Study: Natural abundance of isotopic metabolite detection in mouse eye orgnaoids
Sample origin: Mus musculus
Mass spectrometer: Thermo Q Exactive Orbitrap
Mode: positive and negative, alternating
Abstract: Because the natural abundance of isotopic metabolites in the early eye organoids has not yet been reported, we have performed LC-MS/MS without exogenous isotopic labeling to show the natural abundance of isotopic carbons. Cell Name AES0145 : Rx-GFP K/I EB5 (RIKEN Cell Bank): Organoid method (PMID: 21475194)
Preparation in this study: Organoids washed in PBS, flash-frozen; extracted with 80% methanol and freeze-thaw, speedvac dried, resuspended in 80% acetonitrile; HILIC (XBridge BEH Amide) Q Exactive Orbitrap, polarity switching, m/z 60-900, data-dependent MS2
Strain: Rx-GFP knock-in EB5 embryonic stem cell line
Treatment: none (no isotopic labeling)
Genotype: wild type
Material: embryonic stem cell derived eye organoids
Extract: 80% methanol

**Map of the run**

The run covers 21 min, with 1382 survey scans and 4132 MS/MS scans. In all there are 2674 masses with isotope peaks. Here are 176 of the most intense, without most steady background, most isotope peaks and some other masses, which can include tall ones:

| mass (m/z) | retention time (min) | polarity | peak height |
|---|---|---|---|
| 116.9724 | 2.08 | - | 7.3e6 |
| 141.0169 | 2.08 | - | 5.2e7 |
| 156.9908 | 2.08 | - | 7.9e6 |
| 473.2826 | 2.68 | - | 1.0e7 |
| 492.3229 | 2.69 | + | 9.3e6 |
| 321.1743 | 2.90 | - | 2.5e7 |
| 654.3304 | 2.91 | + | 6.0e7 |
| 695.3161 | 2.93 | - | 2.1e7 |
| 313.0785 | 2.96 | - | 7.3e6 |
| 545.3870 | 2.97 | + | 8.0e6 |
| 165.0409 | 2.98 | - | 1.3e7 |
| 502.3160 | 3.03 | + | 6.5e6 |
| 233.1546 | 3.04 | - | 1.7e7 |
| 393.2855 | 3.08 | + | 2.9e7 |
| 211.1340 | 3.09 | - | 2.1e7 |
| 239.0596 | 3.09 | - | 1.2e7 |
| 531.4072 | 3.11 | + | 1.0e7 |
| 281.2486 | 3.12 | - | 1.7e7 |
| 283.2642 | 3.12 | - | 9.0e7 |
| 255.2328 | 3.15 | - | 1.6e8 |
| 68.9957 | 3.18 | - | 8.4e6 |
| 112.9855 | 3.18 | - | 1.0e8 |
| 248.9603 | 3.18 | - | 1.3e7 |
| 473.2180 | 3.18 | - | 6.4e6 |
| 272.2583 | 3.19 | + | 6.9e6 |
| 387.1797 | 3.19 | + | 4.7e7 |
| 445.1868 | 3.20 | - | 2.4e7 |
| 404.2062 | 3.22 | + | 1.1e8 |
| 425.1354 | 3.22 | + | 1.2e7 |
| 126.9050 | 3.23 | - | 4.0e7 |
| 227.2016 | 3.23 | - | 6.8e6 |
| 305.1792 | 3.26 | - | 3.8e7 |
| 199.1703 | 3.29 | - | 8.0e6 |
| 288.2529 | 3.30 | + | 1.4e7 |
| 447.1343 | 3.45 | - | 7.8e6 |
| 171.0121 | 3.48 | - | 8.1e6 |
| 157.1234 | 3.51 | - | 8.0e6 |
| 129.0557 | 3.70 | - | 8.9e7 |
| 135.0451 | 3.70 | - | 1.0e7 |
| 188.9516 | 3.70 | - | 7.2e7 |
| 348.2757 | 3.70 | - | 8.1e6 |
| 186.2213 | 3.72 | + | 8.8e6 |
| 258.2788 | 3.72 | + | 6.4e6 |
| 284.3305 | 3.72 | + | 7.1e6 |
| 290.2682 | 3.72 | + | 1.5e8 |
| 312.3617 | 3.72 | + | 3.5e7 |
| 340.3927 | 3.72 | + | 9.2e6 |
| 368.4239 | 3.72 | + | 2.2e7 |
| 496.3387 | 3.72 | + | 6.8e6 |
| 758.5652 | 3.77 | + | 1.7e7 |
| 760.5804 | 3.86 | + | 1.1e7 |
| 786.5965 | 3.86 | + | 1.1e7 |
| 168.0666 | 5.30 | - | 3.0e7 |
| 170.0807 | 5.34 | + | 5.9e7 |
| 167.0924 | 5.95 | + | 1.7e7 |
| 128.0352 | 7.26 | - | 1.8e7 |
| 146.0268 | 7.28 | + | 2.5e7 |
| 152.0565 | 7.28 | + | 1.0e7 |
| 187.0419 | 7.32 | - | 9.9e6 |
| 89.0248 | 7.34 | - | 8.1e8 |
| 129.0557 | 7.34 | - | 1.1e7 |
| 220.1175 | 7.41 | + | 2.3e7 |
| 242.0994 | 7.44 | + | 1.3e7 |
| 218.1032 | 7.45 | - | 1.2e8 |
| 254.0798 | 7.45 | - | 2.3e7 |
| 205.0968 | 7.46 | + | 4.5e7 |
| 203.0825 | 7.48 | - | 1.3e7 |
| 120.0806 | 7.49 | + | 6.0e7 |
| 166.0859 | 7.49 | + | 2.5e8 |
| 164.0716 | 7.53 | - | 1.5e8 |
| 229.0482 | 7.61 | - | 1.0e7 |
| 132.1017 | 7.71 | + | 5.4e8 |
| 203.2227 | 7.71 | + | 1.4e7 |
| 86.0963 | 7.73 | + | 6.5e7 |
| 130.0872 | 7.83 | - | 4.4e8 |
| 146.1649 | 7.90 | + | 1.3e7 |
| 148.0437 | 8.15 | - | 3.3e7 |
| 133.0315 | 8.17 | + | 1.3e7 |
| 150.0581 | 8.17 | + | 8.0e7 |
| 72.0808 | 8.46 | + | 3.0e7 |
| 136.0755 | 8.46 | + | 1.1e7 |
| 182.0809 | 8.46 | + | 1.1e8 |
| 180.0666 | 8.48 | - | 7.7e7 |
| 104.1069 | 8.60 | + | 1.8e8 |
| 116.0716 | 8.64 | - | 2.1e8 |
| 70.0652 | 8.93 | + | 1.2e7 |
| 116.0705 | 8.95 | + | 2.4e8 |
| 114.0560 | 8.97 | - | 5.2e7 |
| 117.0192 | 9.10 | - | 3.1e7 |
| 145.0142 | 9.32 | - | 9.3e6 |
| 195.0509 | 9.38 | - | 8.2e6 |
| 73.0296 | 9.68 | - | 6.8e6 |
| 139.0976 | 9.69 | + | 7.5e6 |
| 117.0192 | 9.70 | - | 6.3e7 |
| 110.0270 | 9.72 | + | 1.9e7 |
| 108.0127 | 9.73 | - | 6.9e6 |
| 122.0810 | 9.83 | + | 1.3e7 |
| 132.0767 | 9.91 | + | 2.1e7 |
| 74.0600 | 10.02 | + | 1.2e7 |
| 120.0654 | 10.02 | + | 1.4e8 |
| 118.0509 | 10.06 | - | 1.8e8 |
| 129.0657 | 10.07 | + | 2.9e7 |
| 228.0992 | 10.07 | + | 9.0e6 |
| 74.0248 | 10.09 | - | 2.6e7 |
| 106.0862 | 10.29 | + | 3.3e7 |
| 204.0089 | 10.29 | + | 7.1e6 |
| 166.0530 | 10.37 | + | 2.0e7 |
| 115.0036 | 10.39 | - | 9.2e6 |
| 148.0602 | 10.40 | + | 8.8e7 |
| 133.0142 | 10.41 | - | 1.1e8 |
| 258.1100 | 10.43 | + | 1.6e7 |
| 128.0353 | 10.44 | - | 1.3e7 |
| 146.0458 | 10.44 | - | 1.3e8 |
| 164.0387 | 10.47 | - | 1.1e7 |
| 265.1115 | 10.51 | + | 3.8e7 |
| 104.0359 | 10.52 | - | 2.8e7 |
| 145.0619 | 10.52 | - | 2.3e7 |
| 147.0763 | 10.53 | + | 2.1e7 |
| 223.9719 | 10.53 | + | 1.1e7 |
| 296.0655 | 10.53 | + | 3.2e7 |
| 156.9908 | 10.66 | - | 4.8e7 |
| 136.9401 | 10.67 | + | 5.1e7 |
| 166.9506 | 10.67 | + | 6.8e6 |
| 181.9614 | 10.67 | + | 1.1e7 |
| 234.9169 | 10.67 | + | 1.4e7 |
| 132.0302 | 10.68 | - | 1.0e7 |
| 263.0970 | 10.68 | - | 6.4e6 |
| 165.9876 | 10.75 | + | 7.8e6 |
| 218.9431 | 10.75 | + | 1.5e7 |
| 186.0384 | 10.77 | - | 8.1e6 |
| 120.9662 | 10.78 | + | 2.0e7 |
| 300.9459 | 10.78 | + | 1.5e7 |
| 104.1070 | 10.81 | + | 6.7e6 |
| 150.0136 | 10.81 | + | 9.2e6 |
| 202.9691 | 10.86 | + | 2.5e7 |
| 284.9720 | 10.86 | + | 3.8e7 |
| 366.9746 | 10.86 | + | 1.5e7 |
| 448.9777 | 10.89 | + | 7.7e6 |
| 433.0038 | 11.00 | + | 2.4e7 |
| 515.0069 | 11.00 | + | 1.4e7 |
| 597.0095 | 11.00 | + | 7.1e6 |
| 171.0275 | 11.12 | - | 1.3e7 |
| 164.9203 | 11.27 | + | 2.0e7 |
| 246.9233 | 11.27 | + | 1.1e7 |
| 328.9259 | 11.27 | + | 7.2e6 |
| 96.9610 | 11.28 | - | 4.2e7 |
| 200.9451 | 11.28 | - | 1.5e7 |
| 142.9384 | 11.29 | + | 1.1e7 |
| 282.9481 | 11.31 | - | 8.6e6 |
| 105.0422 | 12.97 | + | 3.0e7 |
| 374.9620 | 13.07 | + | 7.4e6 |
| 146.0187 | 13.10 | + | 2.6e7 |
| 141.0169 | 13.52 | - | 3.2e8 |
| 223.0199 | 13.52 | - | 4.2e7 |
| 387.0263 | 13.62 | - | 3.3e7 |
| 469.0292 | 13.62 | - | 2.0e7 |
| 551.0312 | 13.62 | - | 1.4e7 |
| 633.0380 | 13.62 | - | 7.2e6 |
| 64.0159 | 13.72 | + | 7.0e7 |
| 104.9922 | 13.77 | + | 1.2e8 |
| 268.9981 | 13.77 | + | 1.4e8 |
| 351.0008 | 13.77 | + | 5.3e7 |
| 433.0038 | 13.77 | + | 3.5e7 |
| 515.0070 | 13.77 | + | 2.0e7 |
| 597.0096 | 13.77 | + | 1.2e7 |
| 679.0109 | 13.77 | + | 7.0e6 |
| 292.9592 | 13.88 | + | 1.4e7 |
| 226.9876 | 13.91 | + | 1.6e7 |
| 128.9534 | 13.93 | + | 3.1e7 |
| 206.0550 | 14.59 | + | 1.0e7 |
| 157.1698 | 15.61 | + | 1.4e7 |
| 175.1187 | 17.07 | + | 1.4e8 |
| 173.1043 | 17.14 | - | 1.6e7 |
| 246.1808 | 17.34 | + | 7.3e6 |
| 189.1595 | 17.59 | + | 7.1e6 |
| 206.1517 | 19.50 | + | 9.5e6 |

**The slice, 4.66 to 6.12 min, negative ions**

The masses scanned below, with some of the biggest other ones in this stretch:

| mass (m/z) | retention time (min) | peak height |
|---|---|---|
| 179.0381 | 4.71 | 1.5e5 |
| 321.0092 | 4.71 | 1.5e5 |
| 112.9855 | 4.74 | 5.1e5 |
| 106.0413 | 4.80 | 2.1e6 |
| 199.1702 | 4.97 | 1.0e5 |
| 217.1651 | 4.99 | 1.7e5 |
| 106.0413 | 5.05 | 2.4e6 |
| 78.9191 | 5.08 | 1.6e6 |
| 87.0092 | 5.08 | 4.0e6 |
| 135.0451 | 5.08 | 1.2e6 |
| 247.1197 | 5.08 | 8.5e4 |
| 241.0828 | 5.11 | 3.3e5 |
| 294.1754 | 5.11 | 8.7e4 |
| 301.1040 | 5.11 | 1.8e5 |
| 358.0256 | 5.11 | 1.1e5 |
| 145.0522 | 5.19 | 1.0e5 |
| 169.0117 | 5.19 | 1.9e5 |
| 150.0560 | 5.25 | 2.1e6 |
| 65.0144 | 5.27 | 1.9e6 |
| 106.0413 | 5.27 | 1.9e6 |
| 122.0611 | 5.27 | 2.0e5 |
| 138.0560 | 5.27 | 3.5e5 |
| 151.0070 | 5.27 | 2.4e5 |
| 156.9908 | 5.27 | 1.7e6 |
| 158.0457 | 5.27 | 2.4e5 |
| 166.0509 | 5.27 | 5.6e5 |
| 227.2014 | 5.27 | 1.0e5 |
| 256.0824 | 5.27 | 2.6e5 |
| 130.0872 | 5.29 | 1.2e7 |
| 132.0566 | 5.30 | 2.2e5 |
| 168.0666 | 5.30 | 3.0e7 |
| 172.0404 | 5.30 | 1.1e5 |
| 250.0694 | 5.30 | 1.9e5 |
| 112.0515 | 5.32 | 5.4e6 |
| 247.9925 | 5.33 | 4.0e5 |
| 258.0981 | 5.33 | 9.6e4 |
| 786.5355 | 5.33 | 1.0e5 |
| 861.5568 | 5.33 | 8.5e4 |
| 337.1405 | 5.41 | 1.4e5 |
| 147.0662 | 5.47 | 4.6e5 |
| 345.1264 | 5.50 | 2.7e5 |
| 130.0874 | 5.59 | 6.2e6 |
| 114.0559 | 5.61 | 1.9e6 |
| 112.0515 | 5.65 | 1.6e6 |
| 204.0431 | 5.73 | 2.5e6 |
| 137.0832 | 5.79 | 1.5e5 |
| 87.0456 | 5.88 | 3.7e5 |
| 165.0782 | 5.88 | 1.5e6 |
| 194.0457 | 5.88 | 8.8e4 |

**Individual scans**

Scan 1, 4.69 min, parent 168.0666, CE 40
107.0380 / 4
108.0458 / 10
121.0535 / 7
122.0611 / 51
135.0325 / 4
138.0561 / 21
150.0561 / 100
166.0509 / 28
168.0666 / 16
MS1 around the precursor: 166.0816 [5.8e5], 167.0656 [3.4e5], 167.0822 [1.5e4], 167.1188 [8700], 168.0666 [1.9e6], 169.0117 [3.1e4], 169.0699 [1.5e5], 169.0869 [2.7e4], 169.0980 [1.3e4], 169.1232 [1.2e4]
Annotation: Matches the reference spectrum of pyridoxine. Formula C8H11NO3, ion [M-H]-, structure Cc1ncc(CO)c(CO)c1O. No standard was run, so an isomer is possible. Compound class: Organoheterocyclic compounds / Pyridines and derivatives.
Assigned peaks: 108.0458 C6H6NO- (loss of C2H4O2); 122.0611 C7H8NO- (loss of CH2O2); 138.0561 C7H8NO2- (loss of CH2O); 150.0561 C8H8NO2- (loss of H2O); 168.0666 precursor

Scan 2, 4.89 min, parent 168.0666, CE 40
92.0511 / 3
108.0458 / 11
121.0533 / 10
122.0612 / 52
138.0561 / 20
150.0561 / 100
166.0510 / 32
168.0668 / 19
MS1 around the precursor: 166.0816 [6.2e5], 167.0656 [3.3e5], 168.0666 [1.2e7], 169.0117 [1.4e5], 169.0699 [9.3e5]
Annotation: Neutral formula C8H11NO3 ([M-H]-); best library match pyridoxine, SMILES Cc1ncc(CO)c(CO)c1O.
Assigned peaks: 108.0458 C6H6NO- (loss of C2H4O2); 122.0612 C7H8NO- (loss of CH2O2); 138.0561 C7H8NO2- (loss of CH2O); 150.0561 C8H8NO2- (loss of H2O); 168.0668 precursor

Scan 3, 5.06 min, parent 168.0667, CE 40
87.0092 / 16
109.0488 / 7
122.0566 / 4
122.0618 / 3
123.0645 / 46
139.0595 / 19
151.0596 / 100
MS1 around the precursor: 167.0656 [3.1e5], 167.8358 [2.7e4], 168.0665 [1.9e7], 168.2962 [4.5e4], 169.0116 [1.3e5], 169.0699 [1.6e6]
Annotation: Best ion formula, uncertain: C8H10NO3-. Some main peaks are unassigned, so the spectrum may be mixed.

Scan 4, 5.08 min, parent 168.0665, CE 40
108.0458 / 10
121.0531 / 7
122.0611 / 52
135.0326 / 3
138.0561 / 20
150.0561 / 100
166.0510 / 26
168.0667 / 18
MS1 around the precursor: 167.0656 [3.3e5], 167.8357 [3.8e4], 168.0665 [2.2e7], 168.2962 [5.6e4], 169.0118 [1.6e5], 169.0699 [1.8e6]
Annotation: pyridoxine, C8H11NO3, [M-H]-, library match (level 2). SMILES Cc1ncc(CO)c(CO)c1O A positional isomer or stereoisomer could give the same spectrum.
Assigned peaks: 108.0458 C6H6NO- (loss of C2H4O2); 122.0611 C7H8NO- (loss of CH2O2); 138.0561 C7H8NO2- (loss of CH2O); 150.0561 C8H8NO2- (loss of H2O); 168.0667 precursor

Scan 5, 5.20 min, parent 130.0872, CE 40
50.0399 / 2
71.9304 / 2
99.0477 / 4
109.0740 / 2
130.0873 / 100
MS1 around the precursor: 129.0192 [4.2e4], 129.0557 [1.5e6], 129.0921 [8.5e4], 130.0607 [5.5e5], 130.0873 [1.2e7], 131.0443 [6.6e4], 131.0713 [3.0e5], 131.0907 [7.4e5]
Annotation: Composition C6H12NO2-; not identified further.

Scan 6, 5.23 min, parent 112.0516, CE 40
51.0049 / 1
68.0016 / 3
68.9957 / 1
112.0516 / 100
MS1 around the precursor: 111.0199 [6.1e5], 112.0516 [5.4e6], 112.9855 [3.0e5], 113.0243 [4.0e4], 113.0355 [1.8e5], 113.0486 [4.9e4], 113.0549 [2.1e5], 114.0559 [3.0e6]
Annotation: C4H6N3O-; most likely C4H7N3O as [M-H]-. No structure assigned. Estimated probability 0.90.
Assigned peaks: 68.0016 C2N2O-•; 112.0516 precursor

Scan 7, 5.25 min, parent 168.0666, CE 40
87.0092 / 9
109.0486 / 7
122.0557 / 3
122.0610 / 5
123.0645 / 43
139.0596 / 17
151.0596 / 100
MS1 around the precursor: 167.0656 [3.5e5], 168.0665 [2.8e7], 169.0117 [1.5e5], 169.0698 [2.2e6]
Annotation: Best ion formula, uncertain: C8H10NO3-. Some main peaks are unassigned, so the spectrum may be mixed.

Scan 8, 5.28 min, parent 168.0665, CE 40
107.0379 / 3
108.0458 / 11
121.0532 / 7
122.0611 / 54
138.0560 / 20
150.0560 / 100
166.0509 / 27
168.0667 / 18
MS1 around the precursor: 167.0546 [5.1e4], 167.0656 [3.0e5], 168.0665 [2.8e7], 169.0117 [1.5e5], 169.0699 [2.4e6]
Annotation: [M-H]- of pyridoxine (C8H11NO3); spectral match. Cc1ncc(CO)c(CO)c1O. Compound class: Pyridines and derivatives.
Assigned peaks: 108.0458 C6H6NO- (loss of C2H4O2); 122.0611 C7H8NO- (loss of CH2O2); 138.0560 C7H8NO2- (loss of CH2O); 150.0560 C8H8NO2- (loss of H2O); 168.0667 precursor

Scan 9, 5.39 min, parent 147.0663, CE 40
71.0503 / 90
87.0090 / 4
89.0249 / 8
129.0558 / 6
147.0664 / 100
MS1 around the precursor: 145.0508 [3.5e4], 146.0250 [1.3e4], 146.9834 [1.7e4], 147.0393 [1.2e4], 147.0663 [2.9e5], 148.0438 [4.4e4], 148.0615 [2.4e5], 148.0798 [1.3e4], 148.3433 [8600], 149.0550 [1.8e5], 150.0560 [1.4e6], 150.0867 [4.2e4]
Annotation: Composition C6H11O4-; not identified further. Estimated probability 0.99.
Assigned peaks: 71.0503 C4H7O- (loss of C2H4O3); 87.0090 C3H3O3- (loss of C3H8O); 89.0249 C3H5O3- (loss of C3H6O); 129.0558 C6H9O3- (loss of H2O); 147.0664 precursor

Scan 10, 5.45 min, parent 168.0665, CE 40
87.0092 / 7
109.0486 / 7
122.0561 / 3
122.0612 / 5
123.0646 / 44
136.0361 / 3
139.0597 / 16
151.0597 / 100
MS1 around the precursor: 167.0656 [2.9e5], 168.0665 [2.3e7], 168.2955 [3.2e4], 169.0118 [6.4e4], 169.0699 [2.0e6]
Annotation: Best ion formula, uncertain: C8H10NO3-. Some main peaks are unassigned, so the spectrum may be mixed.

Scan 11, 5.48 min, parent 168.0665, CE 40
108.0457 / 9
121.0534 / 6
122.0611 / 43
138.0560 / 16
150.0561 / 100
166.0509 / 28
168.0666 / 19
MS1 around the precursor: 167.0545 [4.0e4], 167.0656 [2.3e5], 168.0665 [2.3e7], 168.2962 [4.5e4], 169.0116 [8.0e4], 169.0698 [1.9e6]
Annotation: [M-H]-, C8H11NO3, Oc1c(C)ncc(CO)c1CO, pyridoxine [level 2] No standard was run, so an isomer is possible. Compound class: Organoheterocyclic compounds > Pyridines and derivatives.
Assigned peaks: 108.0457 C6H6NO- (loss of C2H4O2); 122.0611 C7H8NO- (loss of CH2O2); 138.0560 C7H8NO2- (loss of CH2O); 150.0561 C8H8NO2- (loss of H2O); 168.0666 precursor

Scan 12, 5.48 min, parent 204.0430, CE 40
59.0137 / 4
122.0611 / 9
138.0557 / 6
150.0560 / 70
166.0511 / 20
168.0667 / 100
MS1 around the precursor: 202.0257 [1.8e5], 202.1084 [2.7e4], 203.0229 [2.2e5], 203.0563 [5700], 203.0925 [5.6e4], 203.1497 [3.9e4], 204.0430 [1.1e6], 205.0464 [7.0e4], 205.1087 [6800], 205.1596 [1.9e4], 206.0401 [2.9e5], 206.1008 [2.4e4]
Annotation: Composition C8H11ClNO3-; not identified further. Estimated probability 0.91.
Assigned peaks: 59.0137 C2H3O2- (loss of C6H8ClNO); 122.0611 C7H8NO- (loss of CH3ClO2); 138.0557 C7H8NO2- (loss of CH3ClO); 150.0560 C8H8NO2-; 168.0667 C8H10NO3- (loss of HCl)

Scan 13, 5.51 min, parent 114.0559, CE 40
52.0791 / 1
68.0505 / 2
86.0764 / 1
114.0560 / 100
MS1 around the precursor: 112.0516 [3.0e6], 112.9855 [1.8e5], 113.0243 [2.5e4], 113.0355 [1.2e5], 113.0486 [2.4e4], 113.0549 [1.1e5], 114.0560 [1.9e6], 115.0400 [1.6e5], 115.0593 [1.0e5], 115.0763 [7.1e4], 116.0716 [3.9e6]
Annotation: Composition C5H8NO2-; not identified further. Estimated probability 1.00.
Assigned peaks: 68.0505 C4H6N- (loss of CH2O2); 114.0560 precursor

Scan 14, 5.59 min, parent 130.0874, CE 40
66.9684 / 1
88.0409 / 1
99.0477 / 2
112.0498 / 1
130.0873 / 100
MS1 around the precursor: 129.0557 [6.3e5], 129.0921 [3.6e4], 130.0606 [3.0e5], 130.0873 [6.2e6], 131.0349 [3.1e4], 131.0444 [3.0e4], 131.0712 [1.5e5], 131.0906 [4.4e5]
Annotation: Best ion formula, uncertain: C6H12NO2-.

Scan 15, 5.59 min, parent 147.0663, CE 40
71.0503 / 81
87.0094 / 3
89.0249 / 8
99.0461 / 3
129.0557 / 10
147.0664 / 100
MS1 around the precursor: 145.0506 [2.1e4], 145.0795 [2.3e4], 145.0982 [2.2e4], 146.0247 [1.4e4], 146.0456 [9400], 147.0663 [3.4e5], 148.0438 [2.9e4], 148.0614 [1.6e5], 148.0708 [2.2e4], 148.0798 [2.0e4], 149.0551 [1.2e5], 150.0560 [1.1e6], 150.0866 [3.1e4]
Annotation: Composition C6H11O4-; not identified further. Estimated probability 0.99.
Assigned peaks: 71.0503 C4H7O- (loss of C2H4O3); 89.0249 C3H5O3- (loss of C3H6O); 129.0557 C6H9O3- (loss of H2O); 147.0664 precursor

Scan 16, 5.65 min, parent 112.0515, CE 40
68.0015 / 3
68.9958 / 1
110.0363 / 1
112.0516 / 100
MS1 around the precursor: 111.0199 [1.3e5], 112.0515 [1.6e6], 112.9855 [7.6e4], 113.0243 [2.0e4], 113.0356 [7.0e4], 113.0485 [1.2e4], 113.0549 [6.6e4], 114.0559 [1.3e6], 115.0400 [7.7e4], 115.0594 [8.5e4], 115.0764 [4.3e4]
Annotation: C4H6N3O-; most likely C4H7N3O as [M-H]-. No structure assigned. Estimated probability 0.93.
Assigned peaks: 68.0015 C2N2O-•; 112.0516 precursor

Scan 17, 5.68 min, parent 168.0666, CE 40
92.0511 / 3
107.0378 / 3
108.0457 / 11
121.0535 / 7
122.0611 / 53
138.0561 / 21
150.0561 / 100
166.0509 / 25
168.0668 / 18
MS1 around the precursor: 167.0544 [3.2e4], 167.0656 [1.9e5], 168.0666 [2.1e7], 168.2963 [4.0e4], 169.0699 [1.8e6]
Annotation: Putatively pyridoxine (C8H11NO3, [M-H]-): Cc1ncc(CO)c(CO)c1O A positional isomer or stereoisomer could give the same spectrum. (Pyridines and derivatives).
Assigned peaks: 108.0457 C6H6NO- (loss of C2H4O2); 122.0611 C7H8NO- (loss of CH2O2); 138.0561 C7H8NO2- (loss of CH2O); 150.0561 C8H8NO2- (loss of H2O); 168.0668 precursor

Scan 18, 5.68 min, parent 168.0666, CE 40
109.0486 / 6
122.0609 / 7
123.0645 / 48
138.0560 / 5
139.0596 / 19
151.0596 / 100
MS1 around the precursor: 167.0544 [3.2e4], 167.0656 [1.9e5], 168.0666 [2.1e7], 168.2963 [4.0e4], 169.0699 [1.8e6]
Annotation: Best ion formula, uncertain: C8H10NO3-. Some main peaks are unassigned, so the spectrum may be mixed.

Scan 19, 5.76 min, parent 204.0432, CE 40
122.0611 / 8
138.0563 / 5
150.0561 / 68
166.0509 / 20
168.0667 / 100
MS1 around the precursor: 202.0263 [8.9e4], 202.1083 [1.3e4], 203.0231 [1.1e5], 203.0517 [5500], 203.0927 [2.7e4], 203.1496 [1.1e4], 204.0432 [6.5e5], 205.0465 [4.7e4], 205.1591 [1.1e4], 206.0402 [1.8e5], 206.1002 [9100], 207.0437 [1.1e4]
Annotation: Composition C8H11ClNO3-; not identified further. Estimated probability 0.91.
Assigned peaks: 122.0611 C7H8NO- (loss of CH3ClO2); 138.0563 C7H8NO2- (loss of CH3ClO); 150.0561 C8H8NO2-; 168.0667 C8H10NO3- (loss of HCl)

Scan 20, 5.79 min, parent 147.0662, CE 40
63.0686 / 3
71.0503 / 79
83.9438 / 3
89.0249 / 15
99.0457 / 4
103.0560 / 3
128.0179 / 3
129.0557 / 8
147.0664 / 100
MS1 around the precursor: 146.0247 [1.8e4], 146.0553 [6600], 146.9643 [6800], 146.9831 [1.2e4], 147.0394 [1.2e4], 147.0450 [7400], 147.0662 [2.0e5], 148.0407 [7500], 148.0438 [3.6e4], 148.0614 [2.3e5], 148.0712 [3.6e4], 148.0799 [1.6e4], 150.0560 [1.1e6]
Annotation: Composition C6H11O4-; not identified further. Estimated probability 0.99.
Assigned peaks: 71.0503 C4H7O- (loss of C2H4O3); 89.0249 C3H5O3- (loss of C3H6O); 99.0457 C5H7O2- (loss of CH4O2); 129.0557 C6H9O3- (loss of H2O); 147.0664 precursor

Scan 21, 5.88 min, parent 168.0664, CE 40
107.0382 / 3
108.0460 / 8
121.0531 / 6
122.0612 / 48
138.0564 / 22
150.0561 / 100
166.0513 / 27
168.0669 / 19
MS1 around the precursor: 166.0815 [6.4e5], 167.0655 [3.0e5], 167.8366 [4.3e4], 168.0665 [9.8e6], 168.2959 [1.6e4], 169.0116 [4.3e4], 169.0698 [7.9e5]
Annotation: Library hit: pyridoxine; C8H11NO3; [M-H]-; c1(O)c(C)ncc(CO)c1CO. No standard was run, so an isomer is possible. Class: Organoheterocyclic compounds > Pyridines and derivatives.
Assigned peaks: 108.0460 C6H6NO- (loss of C2H4O2); 122.0612 C7H8NO- (loss of CH2O2); 138.0564 C7H8NO2- (loss of CH2O); 150.0561 C8H8NO2- (loss of H2O); 168.0669 precursor

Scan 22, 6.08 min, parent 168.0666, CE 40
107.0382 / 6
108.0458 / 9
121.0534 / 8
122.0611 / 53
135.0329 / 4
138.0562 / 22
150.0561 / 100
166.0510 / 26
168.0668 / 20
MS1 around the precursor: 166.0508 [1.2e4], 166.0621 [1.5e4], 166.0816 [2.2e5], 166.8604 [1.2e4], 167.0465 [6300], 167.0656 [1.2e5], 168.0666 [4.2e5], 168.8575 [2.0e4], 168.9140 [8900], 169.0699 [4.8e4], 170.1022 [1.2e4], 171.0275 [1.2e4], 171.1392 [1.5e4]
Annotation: Neutral formula C8H11NO3 ([M-H]-); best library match pyridoxine, SMILES Cc1ncc(CO)c(CO)c1O.
Assigned peaks: 108.0458 C6H6NO- (loss of C2H4O2); 122.0611 C7H8NO- (loss of CH2O2); 138.0562 C7H8NO2- (loss of CH2O); 150.0561 C8H8NO2- (loss of H2O); 168.0668 precursor

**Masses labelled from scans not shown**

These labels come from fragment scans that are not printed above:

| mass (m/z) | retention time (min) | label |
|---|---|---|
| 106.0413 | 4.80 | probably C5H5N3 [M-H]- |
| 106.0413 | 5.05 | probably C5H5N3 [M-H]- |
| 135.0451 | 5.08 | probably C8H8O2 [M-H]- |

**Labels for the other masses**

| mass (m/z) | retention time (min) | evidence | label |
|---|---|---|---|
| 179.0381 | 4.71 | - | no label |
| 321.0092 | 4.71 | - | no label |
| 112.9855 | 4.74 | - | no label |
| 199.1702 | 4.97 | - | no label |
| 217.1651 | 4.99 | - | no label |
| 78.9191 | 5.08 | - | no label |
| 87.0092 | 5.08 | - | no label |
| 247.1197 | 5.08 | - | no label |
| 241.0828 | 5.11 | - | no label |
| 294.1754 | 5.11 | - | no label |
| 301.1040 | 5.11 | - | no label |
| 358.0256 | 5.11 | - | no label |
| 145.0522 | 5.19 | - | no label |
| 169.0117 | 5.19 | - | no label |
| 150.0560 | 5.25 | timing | probably [M-H-H2O]- of the molecule that gives 168.0666 (putatively pyridoxine) |
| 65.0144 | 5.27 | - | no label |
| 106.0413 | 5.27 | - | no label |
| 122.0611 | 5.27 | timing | probably an in-source fragment of the molecule that gives 168.0666 (putatively pyridoxine) |
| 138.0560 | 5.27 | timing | probably an in-source fragment of the molecule that gives 168.0666 (putatively pyridoxine) |
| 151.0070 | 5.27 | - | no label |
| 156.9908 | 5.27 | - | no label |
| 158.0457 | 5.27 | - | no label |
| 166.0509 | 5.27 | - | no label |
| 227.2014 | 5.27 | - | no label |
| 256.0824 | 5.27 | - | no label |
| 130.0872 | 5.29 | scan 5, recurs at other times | probably C6H12NO2- (perhaps background, or a peak's tail) |
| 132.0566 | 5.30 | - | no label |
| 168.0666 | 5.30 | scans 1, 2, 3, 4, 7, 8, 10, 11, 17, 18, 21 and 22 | putatively pyridoxine, C8H11NO3 [M-H]- |
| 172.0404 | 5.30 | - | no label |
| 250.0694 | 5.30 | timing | probably [M-H+CH3COONa]- of the molecule that gives 168.0666 (putatively pyridoxine) |
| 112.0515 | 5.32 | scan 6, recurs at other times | probably C4H7N3O [M-H]- (perhaps background, or a peak's tail) |
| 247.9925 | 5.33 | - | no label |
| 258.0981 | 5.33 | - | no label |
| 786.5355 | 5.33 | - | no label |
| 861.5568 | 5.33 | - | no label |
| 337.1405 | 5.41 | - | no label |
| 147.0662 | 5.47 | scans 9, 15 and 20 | C6H11O4- |
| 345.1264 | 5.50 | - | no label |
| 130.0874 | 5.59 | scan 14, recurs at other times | tentatively C6H12NO2- (perhaps background, or a peak's tail) |
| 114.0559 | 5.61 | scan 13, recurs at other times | C5H8NO2- (perhaps background, or a peak's tail) |
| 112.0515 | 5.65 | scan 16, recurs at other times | probably C4H7N3O [M-H]- (perhaps background, or a peak's tail) |
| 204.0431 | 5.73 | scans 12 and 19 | C8H11ClNO3- |
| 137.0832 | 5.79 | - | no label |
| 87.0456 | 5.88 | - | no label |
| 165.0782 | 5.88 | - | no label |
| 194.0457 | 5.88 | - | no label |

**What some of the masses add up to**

- At 5.30 min, 5 masses probably come from one molecule, putatively pyridoxine (C8H11NO3): 168.0666 [M-H]-, 250.0694 [M-H+CH3COONa]-, 150.0560 [M-H-H2O]-, 122.0611 fragment and 138.0560 fragment.